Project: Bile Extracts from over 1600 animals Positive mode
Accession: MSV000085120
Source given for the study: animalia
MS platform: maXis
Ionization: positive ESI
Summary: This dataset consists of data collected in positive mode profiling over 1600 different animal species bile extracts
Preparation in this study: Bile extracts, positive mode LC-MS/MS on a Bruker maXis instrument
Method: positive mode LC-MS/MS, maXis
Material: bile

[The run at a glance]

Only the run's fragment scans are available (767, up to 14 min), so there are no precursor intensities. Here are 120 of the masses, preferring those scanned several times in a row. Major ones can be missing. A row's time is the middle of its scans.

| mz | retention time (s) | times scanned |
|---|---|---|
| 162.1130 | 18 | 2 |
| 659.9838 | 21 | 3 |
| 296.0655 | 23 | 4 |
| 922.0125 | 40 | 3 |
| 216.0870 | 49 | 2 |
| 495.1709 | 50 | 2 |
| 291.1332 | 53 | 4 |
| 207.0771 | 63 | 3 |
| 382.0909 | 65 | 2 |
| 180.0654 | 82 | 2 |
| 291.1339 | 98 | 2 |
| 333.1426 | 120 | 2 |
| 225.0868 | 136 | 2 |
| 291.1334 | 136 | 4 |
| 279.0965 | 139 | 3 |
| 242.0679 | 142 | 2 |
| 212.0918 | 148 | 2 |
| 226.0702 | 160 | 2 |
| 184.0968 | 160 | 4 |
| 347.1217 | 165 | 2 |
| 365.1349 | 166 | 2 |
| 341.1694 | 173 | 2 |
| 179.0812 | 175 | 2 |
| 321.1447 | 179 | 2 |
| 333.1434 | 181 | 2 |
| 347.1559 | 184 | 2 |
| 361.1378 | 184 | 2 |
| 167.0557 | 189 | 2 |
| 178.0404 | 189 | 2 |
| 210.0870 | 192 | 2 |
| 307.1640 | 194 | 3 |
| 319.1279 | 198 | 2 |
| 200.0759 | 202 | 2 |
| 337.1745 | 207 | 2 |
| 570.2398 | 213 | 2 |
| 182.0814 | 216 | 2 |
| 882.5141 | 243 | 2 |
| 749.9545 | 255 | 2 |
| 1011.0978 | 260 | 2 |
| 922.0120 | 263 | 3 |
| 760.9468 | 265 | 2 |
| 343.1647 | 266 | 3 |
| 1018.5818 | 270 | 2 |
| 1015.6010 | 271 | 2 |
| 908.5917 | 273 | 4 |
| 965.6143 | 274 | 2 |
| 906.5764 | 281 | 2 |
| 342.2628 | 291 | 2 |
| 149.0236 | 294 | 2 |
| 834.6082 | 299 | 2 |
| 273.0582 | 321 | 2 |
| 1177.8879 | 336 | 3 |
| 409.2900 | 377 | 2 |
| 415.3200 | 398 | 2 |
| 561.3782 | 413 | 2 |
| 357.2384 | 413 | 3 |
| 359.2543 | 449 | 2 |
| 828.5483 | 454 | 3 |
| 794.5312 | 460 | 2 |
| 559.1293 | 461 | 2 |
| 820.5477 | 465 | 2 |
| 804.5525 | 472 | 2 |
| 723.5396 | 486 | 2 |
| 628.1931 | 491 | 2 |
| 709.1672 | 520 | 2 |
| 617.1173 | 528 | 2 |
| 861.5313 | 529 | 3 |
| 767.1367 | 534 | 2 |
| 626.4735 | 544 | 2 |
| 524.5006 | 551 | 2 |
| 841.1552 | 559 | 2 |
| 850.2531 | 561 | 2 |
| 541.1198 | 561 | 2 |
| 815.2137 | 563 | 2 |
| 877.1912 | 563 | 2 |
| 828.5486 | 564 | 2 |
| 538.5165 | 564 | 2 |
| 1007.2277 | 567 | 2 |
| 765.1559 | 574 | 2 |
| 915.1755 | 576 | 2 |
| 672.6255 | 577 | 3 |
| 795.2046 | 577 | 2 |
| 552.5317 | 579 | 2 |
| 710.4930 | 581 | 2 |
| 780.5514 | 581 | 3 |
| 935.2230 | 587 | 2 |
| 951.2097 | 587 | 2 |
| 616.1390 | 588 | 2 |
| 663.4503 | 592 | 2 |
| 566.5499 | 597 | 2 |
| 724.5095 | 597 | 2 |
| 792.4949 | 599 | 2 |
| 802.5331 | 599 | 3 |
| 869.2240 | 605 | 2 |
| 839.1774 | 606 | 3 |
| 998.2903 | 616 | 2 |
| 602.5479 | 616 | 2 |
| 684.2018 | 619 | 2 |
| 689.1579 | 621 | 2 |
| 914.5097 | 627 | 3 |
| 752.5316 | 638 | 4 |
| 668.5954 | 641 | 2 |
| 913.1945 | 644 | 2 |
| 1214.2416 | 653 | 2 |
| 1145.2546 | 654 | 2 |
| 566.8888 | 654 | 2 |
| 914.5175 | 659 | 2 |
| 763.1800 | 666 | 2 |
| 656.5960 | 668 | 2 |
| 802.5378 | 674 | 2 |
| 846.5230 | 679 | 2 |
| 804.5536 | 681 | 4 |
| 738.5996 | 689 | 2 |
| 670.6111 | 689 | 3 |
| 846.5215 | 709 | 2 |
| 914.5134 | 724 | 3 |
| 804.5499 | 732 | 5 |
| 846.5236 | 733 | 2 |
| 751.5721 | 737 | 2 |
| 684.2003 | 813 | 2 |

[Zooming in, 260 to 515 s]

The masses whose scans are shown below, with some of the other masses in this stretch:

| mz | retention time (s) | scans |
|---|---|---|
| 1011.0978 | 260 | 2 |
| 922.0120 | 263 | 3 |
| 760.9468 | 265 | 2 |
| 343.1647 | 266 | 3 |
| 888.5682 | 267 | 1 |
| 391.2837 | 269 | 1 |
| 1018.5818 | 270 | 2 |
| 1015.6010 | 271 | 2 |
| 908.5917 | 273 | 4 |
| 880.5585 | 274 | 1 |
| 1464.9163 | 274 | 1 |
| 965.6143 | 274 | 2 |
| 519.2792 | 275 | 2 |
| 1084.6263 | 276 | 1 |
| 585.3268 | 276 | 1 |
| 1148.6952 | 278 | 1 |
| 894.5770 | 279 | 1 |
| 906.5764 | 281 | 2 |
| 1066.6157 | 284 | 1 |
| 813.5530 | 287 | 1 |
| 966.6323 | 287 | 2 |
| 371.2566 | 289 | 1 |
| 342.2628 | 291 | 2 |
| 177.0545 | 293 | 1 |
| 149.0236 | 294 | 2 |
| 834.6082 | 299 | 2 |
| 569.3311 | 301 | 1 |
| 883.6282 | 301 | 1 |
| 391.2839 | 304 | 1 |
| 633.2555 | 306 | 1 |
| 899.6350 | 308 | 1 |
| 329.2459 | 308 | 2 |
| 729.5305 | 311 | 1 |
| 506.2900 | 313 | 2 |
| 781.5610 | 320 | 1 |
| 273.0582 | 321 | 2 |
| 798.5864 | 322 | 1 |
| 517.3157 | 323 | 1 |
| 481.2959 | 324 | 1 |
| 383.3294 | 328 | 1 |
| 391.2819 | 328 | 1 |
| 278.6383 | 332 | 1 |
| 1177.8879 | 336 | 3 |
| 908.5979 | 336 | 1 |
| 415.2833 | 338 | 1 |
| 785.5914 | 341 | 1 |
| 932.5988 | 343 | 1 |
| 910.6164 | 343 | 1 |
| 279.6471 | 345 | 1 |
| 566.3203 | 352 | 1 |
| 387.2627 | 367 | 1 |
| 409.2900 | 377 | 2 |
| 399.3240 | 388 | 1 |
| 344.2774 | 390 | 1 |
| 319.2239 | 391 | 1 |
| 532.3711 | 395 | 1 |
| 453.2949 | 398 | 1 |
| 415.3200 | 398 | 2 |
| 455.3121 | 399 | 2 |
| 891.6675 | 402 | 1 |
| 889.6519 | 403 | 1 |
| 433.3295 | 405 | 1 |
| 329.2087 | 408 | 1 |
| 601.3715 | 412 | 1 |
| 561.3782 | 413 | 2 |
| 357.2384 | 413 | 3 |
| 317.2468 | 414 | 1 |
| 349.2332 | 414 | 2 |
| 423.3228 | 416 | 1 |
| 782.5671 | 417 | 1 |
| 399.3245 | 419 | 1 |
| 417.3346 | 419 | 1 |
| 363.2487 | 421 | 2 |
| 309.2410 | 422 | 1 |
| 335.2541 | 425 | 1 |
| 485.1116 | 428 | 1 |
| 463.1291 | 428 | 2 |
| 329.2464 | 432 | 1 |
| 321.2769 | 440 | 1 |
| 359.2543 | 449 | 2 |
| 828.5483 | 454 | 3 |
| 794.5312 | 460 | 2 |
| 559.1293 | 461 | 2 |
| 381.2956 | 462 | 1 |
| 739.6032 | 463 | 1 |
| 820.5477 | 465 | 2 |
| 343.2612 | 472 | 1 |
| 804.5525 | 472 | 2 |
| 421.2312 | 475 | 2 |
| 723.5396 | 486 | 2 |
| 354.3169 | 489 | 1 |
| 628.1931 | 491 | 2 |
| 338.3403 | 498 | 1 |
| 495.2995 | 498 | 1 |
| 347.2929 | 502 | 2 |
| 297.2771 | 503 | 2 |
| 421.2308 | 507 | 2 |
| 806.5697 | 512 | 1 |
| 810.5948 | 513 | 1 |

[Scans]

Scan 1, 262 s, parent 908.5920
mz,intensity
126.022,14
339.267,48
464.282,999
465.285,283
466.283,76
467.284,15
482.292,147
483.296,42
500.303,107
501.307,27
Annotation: Tentative composition C52H82N3O10+. Another ion of the same compound would help confirm this.
Peak assignments:
500.303 C29H42NO6+

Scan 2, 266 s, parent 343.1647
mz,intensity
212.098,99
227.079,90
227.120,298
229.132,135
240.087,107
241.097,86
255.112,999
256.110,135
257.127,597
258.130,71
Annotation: Ion C19H23N2O4+, likely [M+H]+ of C19H22N2O4; structure open. This scan alone may not settle the call.
Peak assignments:
257.127 C15H17N2O2+ (loss of C4H6O2)
255.112 C15H15N2O2+ (loss of C4H8O2)
241.097 C14H13N2O2+
229.132 C14H17N2O+
227.079 C13H11N2O2+

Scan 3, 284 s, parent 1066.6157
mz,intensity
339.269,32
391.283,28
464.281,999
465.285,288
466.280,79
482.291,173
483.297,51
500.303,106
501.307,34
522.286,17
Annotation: The ion is C54H97O16S2+. The selected precursor is its M+1 isotope peak.

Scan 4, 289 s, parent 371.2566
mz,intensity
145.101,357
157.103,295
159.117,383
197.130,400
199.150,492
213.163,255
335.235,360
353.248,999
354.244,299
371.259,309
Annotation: The ion is C24H35O3+.
Peak assignments:
371.259 C24H35O3+ precursor
353.248 C24H33O2+ (loss of H2O)
335.235 C24H31O+ (loss of 2 H2O)
213.163 C16H21+
199.150 C15H19+
197.130 C15H17+
159.117 C12H15+
157.103 C12H13+
145.101 C11H13+

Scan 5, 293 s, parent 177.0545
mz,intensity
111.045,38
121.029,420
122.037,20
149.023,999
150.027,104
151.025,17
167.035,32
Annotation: The ion is C10H9O3+. Likely class: Benzene and substituted derivatives.
Peak assignments:
149.023 C8H5O3+ (loss of C2H4)
121.029 C7H5O2+ (loss of C3H4O)

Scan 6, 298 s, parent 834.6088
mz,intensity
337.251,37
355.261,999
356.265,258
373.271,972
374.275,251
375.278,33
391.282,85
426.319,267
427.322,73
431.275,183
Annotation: The ion is C48H84NO10+.
Peak assignments:
391.282 C24H39O4+
373.271 C24H37O3+
355.261 C24H35O2+

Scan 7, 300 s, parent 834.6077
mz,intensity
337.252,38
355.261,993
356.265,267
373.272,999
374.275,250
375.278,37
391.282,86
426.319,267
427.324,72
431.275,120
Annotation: The ion is C48H84NO10+. Likely class: Steroids and steroid derivatives.
Peak assignments:
391.282 C24H39O4+
373.272 C24H37O3+
355.261 C24H35O2+

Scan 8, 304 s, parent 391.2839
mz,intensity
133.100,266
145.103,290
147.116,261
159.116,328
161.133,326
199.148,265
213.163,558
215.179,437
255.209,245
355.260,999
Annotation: [M+H-H2O]+ of cholic acid (C24H40O5); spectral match. CC(CCC(=O)O)C1CCC2C3C(O)CC4CC(O)CCC4(C)C3CC(O)C12C.
Peak assignments:
355.260 C24H35O2+ (loss of 2 H2O)
255.209 C19H27+
215.179 C16H23+
213.163 C16H21+
199.148 C15H19+
161.133 C12H17+
159.116 C12H15+
147.116 C11H15+
145.103 C11H13+
133.100 C10H13+

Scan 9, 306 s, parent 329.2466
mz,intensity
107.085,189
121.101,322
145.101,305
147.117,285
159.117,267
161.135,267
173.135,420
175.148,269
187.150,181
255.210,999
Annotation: The ion is C22H33O2+. Likely class: Steroids and steroid derivatives.
Peak assignments:
255.210 C19H27+ (loss of C3H6O2)
187.150 C14H19+
175.148 C13H19+
159.117 C12H15+
147.117 C11H15+
145.101 C11H13+
121.101 C9H13+
107.085 C8H11+

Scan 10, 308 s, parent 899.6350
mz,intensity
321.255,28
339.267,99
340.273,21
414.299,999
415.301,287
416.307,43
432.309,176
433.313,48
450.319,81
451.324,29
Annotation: The ion is C52H87N2O10+.
Peak assignments:
432.309 C26H42NO4+
414.299 C26H40NO3+

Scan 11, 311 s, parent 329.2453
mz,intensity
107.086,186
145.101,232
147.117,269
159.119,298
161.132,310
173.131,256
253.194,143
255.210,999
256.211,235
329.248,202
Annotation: The ion is C22H33O2+.
Peak assignments:
329.248 C22H33O2+ precursor
255.210 C19H27+ (loss of C3H6O2)
253.194 C19H25+ (loss of C3H8O2)
173.131 C13H17+
161.132 C12H17+
147.117 C11H15+
145.101 C11H13+
107.086 C8H11+

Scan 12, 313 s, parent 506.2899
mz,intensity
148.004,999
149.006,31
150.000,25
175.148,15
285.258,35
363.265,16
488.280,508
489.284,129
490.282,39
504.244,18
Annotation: Ion C26H45NNaO5S+, likely [M+Na]+ of C26H45NO5S; structure open.
Chance of each structure for C26H45NO5S [M+Na]+:
CC(CCC(=O)NCCS(=O)(=O)O)C1CCC2C3C(O)CC4CCCCC4(C)C3CCC12C, p=8%
CC(CCC(=O)NCCS(=O)(=O)O)C1CCC2C3CCC4CC(O)CCC4(C)C3CC(C)C12, p=4%
not listed, p=88%
Peak assignments:
488.280 C26H43NNaO4S+ (loss of H2O)

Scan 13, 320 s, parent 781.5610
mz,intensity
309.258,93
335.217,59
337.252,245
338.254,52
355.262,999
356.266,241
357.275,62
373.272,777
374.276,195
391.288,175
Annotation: The ion is C48H77O8+. Likely class: Steroids and steroid derivatives.
Peak assignments:
391.288 C24H39O4+
373.272 C24H37O3+
357.275 C24H37O2+
355.262 C24H35O2+
337.252 C24H33O+
309.258 C23H33+

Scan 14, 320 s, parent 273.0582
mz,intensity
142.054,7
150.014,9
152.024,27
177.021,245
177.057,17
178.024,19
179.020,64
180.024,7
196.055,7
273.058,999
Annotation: [M+H]+ of C15H10ClFN2; best candidate, uncertain: 6-chloro-4-(2-fluorophenyl)-2-methylquinazoline, Cc1nc(-c2ccccc2F)c2cc(Cl)ccc2n1.
Chance of each structure for C15H10ClFN2 [M+H]+:
6-chloro-4-(2-fluorophenyl)-2-methylquinazoline, Cc1nc(-c2ccccc2F)c2cc(Cl)ccc2n1, p=57%
not listed, p=43%
Peak assignments:
273.058 C15H11ClFN2+ precursor
177.021 C9H6ClN2+ (loss of C6H5F)

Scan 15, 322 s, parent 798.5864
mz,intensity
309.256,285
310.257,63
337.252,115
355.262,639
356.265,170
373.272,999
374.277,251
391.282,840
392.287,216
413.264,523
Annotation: The ion is C48H80NO8+. Another ion of the same compound would help confirm this.
Peak assignments:
413.264 C26H37O4+
391.282 C24H39O4+
373.272 C24H37O3+
355.262 C24H35O2+
337.252 C24H33O+
309.256 C23H33+

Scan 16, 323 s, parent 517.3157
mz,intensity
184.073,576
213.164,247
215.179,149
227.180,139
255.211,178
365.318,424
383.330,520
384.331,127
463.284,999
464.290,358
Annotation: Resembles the [M+H]+ spectrum of 5beta-Cholestane-3alpha,7alpha,12alpha,26-tetrol (CC(CO)CCCC(C)C1CCC2C3C(O)CC4CC(O)CCC4(C)C3CC(O)C12C, m/z 437.3625); the precursor differs by +O3S. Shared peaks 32, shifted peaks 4. Formula C27H48O7S, [M+H]+. Treat the relationship as a lead only.
Peak assignments:
463.284 C27H43O4S+ (loss of 3 H2O)
383.330 C24H47OS+
215.179 C16H23+
213.164 C16H21+

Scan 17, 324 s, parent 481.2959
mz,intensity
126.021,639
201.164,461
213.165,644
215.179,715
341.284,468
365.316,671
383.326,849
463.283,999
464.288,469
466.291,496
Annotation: Comes out with scan 16, and the two masses fit one molecule, C27H48O7S, as [M+H]+ there and [M+H-2H2O]+ here. The ion is then C27H45O5S+.
Peak assignments:
463.283 C27H43O4S+ (loss of H2O)
383.326 C27H43O+ (loss of H2O4S)
215.179 C16H23+
201.164 C15H21+

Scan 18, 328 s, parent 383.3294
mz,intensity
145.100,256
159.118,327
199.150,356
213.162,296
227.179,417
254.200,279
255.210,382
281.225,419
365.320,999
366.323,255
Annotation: The ion is C27H43O+.
Peak assignments:
365.320 C27H41+ (loss of H2O)
281.225 C21H29+
255.210 C19H27+
227.179 C17H23+
213.162 C16H21+
159.118 C12H15+
145.100 C11H13+

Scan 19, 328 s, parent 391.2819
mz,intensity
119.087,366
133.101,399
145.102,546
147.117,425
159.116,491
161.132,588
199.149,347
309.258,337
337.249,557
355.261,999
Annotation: The ion is C24H39O4+. Likely class: Steroids and steroid derivatives.
Peak assignments:
355.261 C24H35O2+ (loss of 2 H2O)
337.249 C24H33O+ (loss of 3 H2O)
309.258 C23H33+
199.149 C15H19+
161.132 C12H17+
159.116 C12H15+
147.117 C11H15+
145.102 C11H13+
133.101 C10H13+

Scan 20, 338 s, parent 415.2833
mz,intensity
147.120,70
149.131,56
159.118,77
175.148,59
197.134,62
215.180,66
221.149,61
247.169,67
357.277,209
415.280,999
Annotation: [M+Na]+ of C24H40O4; a weak lead is Hyodeoxycholic acid, CC(CCC(=O)O)C1CCC2C3CC(O)C4CC(O)CCC4(C)C3CCC12C or something close to it. Likely class: Steroids and steroid derivatives.
Chance of each structure for C24H40O4 [M+Na]+:
Hyodeoxycholic acid, CC(CCC(=O)O)C1CCC2C3CC(O)C4CC(O)CCC4(C)C3CCC12C, p=7%
Deoxycholic acid, CC(CCC(=O)O)C1CCC2C3CCC4CC(O)CCC4(C)C3CC(O)C12C, p=4%
not listed, p=89%
Peak assignments:
415.280 C24H40NaO4+ precursor
221.149 C12H22NaO2+
215.180 C16H23+
197.134 C15H17+
175.148 C13H19+
159.118 C12H15+

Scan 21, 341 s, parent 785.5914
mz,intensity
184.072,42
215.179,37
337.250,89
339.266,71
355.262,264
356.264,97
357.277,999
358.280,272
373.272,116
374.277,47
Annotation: Appears at about the same time as scan 20, and together they fit one molecule, C24H40O4, as [M+Na]+ there and [2M+H]+ here. So this ion is probably C48H81O8+.
Peak assignments:
373.272 C24H37O3+
357.277 C24H37O2+
355.262 C24H35O2+
339.266 C24H35O+
337.250 C24H33O+

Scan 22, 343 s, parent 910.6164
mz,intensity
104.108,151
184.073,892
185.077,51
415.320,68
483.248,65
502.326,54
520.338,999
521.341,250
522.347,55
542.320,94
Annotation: Tentative composition C50H89NO11P+.
Peak assignments:
542.320 C28H49NO7P+
520.338 C26H51NO7P+
415.320 C27H43O3+
184.073 C5H15NO4P+
104.108 C5H14NO+

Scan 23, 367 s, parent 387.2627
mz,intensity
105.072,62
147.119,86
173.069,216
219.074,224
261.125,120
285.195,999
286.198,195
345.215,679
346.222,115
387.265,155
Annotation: Precursor loses C3H6 to 345.215. Formula candidates: C23H35N2O3+, score 0.29. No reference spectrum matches.

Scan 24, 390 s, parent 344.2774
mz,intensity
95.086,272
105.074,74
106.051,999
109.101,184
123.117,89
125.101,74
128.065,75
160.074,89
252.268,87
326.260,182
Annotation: The ion is C19H38NO4+.
Peak assignments:
252.268 C17H34N+ (loss of C2H4O4)
123.117 C9H15+
109.101 C8H13+
106.051 C3H8NO3+
95.086 C7H11+

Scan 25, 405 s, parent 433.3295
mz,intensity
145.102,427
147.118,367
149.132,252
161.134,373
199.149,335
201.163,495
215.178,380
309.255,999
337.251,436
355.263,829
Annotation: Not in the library, but it fragments like 12-Ketolithocholic acid (CC(CCC(=O)O)C1CCC2C3CCC4CC(O)CCC4(C)C3CC(=O)C12C) offset by +42.0470 = +C3H6. (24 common, 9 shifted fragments) Ion C27H45O4+, neutral C27H44O4. The scaffold is a hypothesis.
Peak assignments:
355.263 C24H35O2+
337.251 C24H33O+
215.178 C16H23+
201.163 C15H21+
199.149 C15H19+
161.134 C12H17+
149.132 C11H17+
147.118 C11H15+
145.102 C11H13+

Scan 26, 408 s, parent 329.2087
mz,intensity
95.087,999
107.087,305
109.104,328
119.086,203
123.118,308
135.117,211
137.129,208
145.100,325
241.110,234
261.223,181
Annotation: Tentative composition C21H29O3+.
Peak assignments:
145.100 C11H13+
135.117 C10H15+
123.118 C9H15+
119.086 C9H11+
95.087 C7H11+

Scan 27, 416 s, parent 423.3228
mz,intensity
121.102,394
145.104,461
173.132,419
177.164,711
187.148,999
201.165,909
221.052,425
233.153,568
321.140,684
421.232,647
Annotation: The ion is C29H43O2+.
Peak assignments:
233.153 C15H21O2+
201.165 C15H21+
187.148 C14H19+
177.164 C13H21+
173.132 C13H17+
121.102 C9H13+

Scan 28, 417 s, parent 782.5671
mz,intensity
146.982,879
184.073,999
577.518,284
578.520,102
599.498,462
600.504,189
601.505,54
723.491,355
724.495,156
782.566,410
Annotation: The ion is C42H82NNaO8P+.
Peak assignments:
782.566 C42H82NNaO8P+ precursor
723.491 C39H73NaO8P+ (loss of C3H9N)
146.982 C2H5NaO4P+

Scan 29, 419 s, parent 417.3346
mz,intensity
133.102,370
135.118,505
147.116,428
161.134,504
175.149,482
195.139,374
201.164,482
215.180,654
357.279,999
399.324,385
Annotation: The ion is C27H45O3+.
Peak assignments:
399.324 C27H43O2+ (loss of H2O)
357.279 C24H37O2+ (loss of C3H8O)
215.180 C16H23+
201.164 C15H21+
195.139 C12H19O2+
175.149 C13H19+
161.134 C12H17+
147.116 C11H15+
135.118 C10H15+
133.102 C10H13+

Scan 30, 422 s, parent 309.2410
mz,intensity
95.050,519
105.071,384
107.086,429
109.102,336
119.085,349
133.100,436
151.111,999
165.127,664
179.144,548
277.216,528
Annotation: The ion is C19H33O3+. Likely class: Fatty Acyls.
Peak assignments:
277.216 C18H29O2+ (loss of CH4O)
179.144 C12H19O+
165.127 C11H17O+
151.111 C10H15O+
133.100 C10H13+
119.085 C9H11+
109.102 C8H13+
107.086 C8H11+
105.071 C8H9+
95.050 C6H7O+

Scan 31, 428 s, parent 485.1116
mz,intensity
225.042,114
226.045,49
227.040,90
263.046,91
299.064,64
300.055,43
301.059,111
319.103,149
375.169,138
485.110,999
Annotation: Likely siloxane background ion.

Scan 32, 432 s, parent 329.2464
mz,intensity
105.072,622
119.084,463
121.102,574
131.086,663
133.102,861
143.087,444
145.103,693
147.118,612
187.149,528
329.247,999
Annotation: The ion is C22H33O2+.
Peak assignments:
329.247 C22H33O2+ precursor
187.149 C14H19+
147.118 C11H15+
145.103 C11H13+
143.087 C11H11+
133.102 C10H13+
131.086 C10H11+
121.102 C9H13+
119.084 C9H11+

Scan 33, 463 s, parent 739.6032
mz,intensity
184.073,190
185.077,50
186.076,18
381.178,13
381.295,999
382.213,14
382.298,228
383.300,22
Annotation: The ion is C42H84NaO8+.

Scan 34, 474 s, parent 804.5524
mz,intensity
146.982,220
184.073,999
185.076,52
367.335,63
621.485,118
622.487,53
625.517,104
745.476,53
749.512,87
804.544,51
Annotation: Lipid PC 38:7 (C46H78NO8P, [M+H]+); chains and positions are not fixed.
Peak assignments:
804.544 C46H79NO8P+ precursor
749.512 C43H74O8P+ (loss of C3H5N)
745.476 C43H70O8P+ (loss of C3H9N)
367.335 C27H43+
146.982 C4H4O4P+

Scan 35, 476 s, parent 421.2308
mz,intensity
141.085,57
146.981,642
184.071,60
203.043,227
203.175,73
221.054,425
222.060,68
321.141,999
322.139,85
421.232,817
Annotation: Ion C18H39NaO7P+, likely [M+Na]+ of C18H39O7P; structure open.
Chance of each structure for C18H39O7P [M+Na]+:
Tri(butoxyethyl)phosphate, CCCCOCCOP(=O)(OCCOCCCC)OCCOCCCC, p=16%
not listed, p=84%
Peak assignments:
421.232 C18H39NaO7P+ precursor
321.141 C12H27NaO6P+
221.054 C6H15NaO5P+
203.043 C6H13NaO4P+
146.981 C2H5NaO4P+

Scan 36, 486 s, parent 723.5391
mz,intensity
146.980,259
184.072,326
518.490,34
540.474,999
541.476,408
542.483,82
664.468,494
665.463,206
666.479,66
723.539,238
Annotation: Ion C39H77N2NaO6P+, likely [M+Na]+ of C39H77N2O6P; structure open.
Peak assignments:
723.539 C39H77N2NaO6P+ precursor
666.479 C36H70NNaO6P+ (loss of C3H7N)
665.463 C35H67N2NaO6P+ (loss of C4H10)
664.468 C36H68NNaO6P+ (loss of C3H9N)

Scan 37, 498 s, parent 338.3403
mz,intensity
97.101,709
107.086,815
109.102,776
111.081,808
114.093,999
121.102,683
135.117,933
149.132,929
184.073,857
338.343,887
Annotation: Level 3: C22H43NO | [M+H]+ | FA 22:1 amide or isomer.
Peak assignments:
338.343 C22H44NO+ precursor
149.132 C11H17+
135.117 C10H15+
121.102 C9H13+
114.093 C6H12NO+
109.102 C8H13+
107.086 C8H11+
97.101 C7H13+

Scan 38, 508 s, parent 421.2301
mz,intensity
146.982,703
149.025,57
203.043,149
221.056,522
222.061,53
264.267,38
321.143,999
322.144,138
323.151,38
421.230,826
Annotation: Ion C18H39NaO7P+, likely [M+Na]+ of C18H39O7P; structure open.
Chance of each structure for C18H39O7P [M+Na]+:
Tri(butoxyethyl)phosphate, CCCCOCCOP(=O)(OCCOCCCC)OCCOCCCC, p=17%
not listed, p=83%
Peak assignments:
421.230 C18H39NaO7P+ precursor
321.143 C12H27NaO6P+
203.043 C6H13NaO4P+

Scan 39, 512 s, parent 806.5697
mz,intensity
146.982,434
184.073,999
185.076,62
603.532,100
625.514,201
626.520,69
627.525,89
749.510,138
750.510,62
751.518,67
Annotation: Ion C46H81NO8P+, likely [M+H]+ of C46H80NO8P; structure open.
Peak assignments:
751.518 C43H76O8P+ (loss of C3H5N)
749.510 C43H74O8P+ (loss of C3H7N)
184.073 C5H15NO4P+

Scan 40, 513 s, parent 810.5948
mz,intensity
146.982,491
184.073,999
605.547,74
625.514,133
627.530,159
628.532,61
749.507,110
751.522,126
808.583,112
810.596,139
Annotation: Ion C46H85NO8P+, likely [M+H]+ of C46H84NO8P; structure open.
Peak assignments:
810.596 C46H85NO8P+ precursor
751.522 C43H76O8P+ (loss of C3H9N)

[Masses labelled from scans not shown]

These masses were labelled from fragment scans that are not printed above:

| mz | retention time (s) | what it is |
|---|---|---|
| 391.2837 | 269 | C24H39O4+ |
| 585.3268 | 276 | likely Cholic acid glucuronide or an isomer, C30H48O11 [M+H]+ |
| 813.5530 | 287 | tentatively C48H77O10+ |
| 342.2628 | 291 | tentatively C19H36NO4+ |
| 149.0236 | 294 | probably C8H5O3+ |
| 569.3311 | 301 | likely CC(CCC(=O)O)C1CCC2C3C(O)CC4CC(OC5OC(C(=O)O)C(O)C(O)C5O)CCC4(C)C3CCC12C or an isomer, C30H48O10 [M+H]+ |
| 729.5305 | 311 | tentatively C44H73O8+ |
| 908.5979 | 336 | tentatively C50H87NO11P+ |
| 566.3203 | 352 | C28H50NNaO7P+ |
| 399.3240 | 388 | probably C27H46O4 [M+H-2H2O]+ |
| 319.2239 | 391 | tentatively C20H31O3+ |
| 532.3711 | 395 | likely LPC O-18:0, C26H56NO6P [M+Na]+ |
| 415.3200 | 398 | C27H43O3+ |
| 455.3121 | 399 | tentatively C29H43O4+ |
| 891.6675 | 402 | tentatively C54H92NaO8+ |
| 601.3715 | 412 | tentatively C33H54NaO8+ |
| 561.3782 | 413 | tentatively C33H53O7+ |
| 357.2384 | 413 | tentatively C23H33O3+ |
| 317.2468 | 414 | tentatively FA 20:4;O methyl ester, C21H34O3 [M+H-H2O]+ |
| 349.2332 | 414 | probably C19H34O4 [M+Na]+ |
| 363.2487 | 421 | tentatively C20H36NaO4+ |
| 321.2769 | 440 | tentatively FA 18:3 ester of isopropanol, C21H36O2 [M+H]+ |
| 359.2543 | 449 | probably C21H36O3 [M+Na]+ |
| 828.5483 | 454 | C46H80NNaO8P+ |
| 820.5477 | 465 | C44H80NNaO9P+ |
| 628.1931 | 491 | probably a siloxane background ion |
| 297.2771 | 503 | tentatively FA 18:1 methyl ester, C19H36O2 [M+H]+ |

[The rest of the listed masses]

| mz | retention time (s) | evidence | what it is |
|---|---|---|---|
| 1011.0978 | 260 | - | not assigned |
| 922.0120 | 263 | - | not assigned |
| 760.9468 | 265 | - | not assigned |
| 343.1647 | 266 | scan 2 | probably C19H22N2O4 [M+H]+ |
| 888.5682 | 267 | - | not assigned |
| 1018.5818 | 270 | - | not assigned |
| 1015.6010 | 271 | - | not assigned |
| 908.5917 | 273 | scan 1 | tentatively C52H82N3O10+ |
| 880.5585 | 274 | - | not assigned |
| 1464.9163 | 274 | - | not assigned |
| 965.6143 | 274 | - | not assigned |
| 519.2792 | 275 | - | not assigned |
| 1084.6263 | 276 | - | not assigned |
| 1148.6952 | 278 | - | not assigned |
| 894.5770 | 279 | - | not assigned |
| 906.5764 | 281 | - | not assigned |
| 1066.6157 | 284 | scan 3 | perhaps an isotope peak of C54H97O16S2+ |
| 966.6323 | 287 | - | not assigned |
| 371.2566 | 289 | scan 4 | C24H35O3+ |
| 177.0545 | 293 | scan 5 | C10H9O3+ |
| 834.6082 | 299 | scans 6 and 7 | C48H84NO10+ |
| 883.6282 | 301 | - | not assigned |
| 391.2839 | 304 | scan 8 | putatively cholic acid, C24H40O5 [M+H-H2O]+ |
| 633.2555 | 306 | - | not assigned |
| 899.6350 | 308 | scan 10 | C52H87N2O10+ |
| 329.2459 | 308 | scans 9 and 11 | C22H33O2+ |
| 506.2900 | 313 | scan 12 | probably C26H45NO5S [M+Na]+ |
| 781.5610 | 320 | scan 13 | C48H77O8+ |
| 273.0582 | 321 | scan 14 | tentatively 6-chloro-4-(2-fluorophenyl)-2-methylquinazoline, C15H10ClFN2 [M+H]+ |
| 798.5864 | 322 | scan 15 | probably C48H80NO8+ |
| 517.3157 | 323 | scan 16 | probably C27H48O7S [M+H]+ |
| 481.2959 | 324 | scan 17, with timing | probably [M+H-2H2O]+ of the molecule that gives 517.3157 (C27H48O7S) |
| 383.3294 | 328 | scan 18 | C27H43O+ |
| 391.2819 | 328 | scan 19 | C24H39O4+ |
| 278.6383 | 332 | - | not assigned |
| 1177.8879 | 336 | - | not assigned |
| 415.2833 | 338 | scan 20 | tentatively Hyodeoxycholic acid or an isomer, C24H40O4 [M+Na]+ |
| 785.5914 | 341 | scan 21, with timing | probably [2M+H]+ of the molecule that gives 415.2833 (tentatively Hyodeoxycholic acid or an isomer) |
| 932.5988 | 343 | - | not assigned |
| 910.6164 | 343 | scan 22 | tentatively C50H89NO11P+ |
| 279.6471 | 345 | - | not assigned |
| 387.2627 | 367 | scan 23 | not assigned |
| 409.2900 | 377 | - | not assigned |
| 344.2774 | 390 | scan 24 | C19H38NO4+ |
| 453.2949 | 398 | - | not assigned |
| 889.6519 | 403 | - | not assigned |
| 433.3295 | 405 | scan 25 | C27H45O4+ |
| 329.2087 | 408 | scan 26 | tentatively C21H29O3+ |
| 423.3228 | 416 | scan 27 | C29H43O2+ |
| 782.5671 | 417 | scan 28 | C42H82NNaO8P+ |
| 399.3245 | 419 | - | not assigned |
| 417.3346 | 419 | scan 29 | C27H45O3+ |
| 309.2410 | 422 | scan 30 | C19H33O3+ |
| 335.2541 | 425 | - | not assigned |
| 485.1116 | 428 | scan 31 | probably a siloxane background ion |
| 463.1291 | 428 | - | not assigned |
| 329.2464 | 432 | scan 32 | C22H33O2+ |
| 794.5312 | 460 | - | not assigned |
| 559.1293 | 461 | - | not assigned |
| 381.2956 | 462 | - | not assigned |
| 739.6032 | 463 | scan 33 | C42H84NaO8+ |
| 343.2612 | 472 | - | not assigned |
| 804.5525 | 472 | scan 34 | PC 38:7, C46H78NO8P [M+H]+ |
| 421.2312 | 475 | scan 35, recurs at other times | probably C18H39O7P [M+Na]+ (perhaps background, or a peak's tail) |
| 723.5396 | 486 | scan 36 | probably C39H77N2O6P [M+Na]+ |
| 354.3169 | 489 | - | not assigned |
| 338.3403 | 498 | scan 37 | tentatively FA 22:1 amide or an isomer, C22H43NO [M+H]+, usually a lab contaminant |
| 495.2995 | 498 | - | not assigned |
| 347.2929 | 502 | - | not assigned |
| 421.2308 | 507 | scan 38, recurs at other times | probably C18H39O7P [M+Na]+ (perhaps background, or a peak's tail) |
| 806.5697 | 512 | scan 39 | probably C46H80NO8P [M+H]+ |
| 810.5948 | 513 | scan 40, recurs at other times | probably C46H84NO8P [M+H]+ (perhaps background, or a peak's tail) |

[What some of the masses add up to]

- At 323 s, 2 masses probably come from one molecule, C27H48O7S: 517.3157 [M+H]+ and 481.2959 [M+H-2H2O]+.
- At 338 s, 2 masses probably come from one molecule, tentatively Hyodeoxycholic acid or an isomer (C24H40O4): 415.2833 [M+Na]+ and 785.5914 [2M+H]+.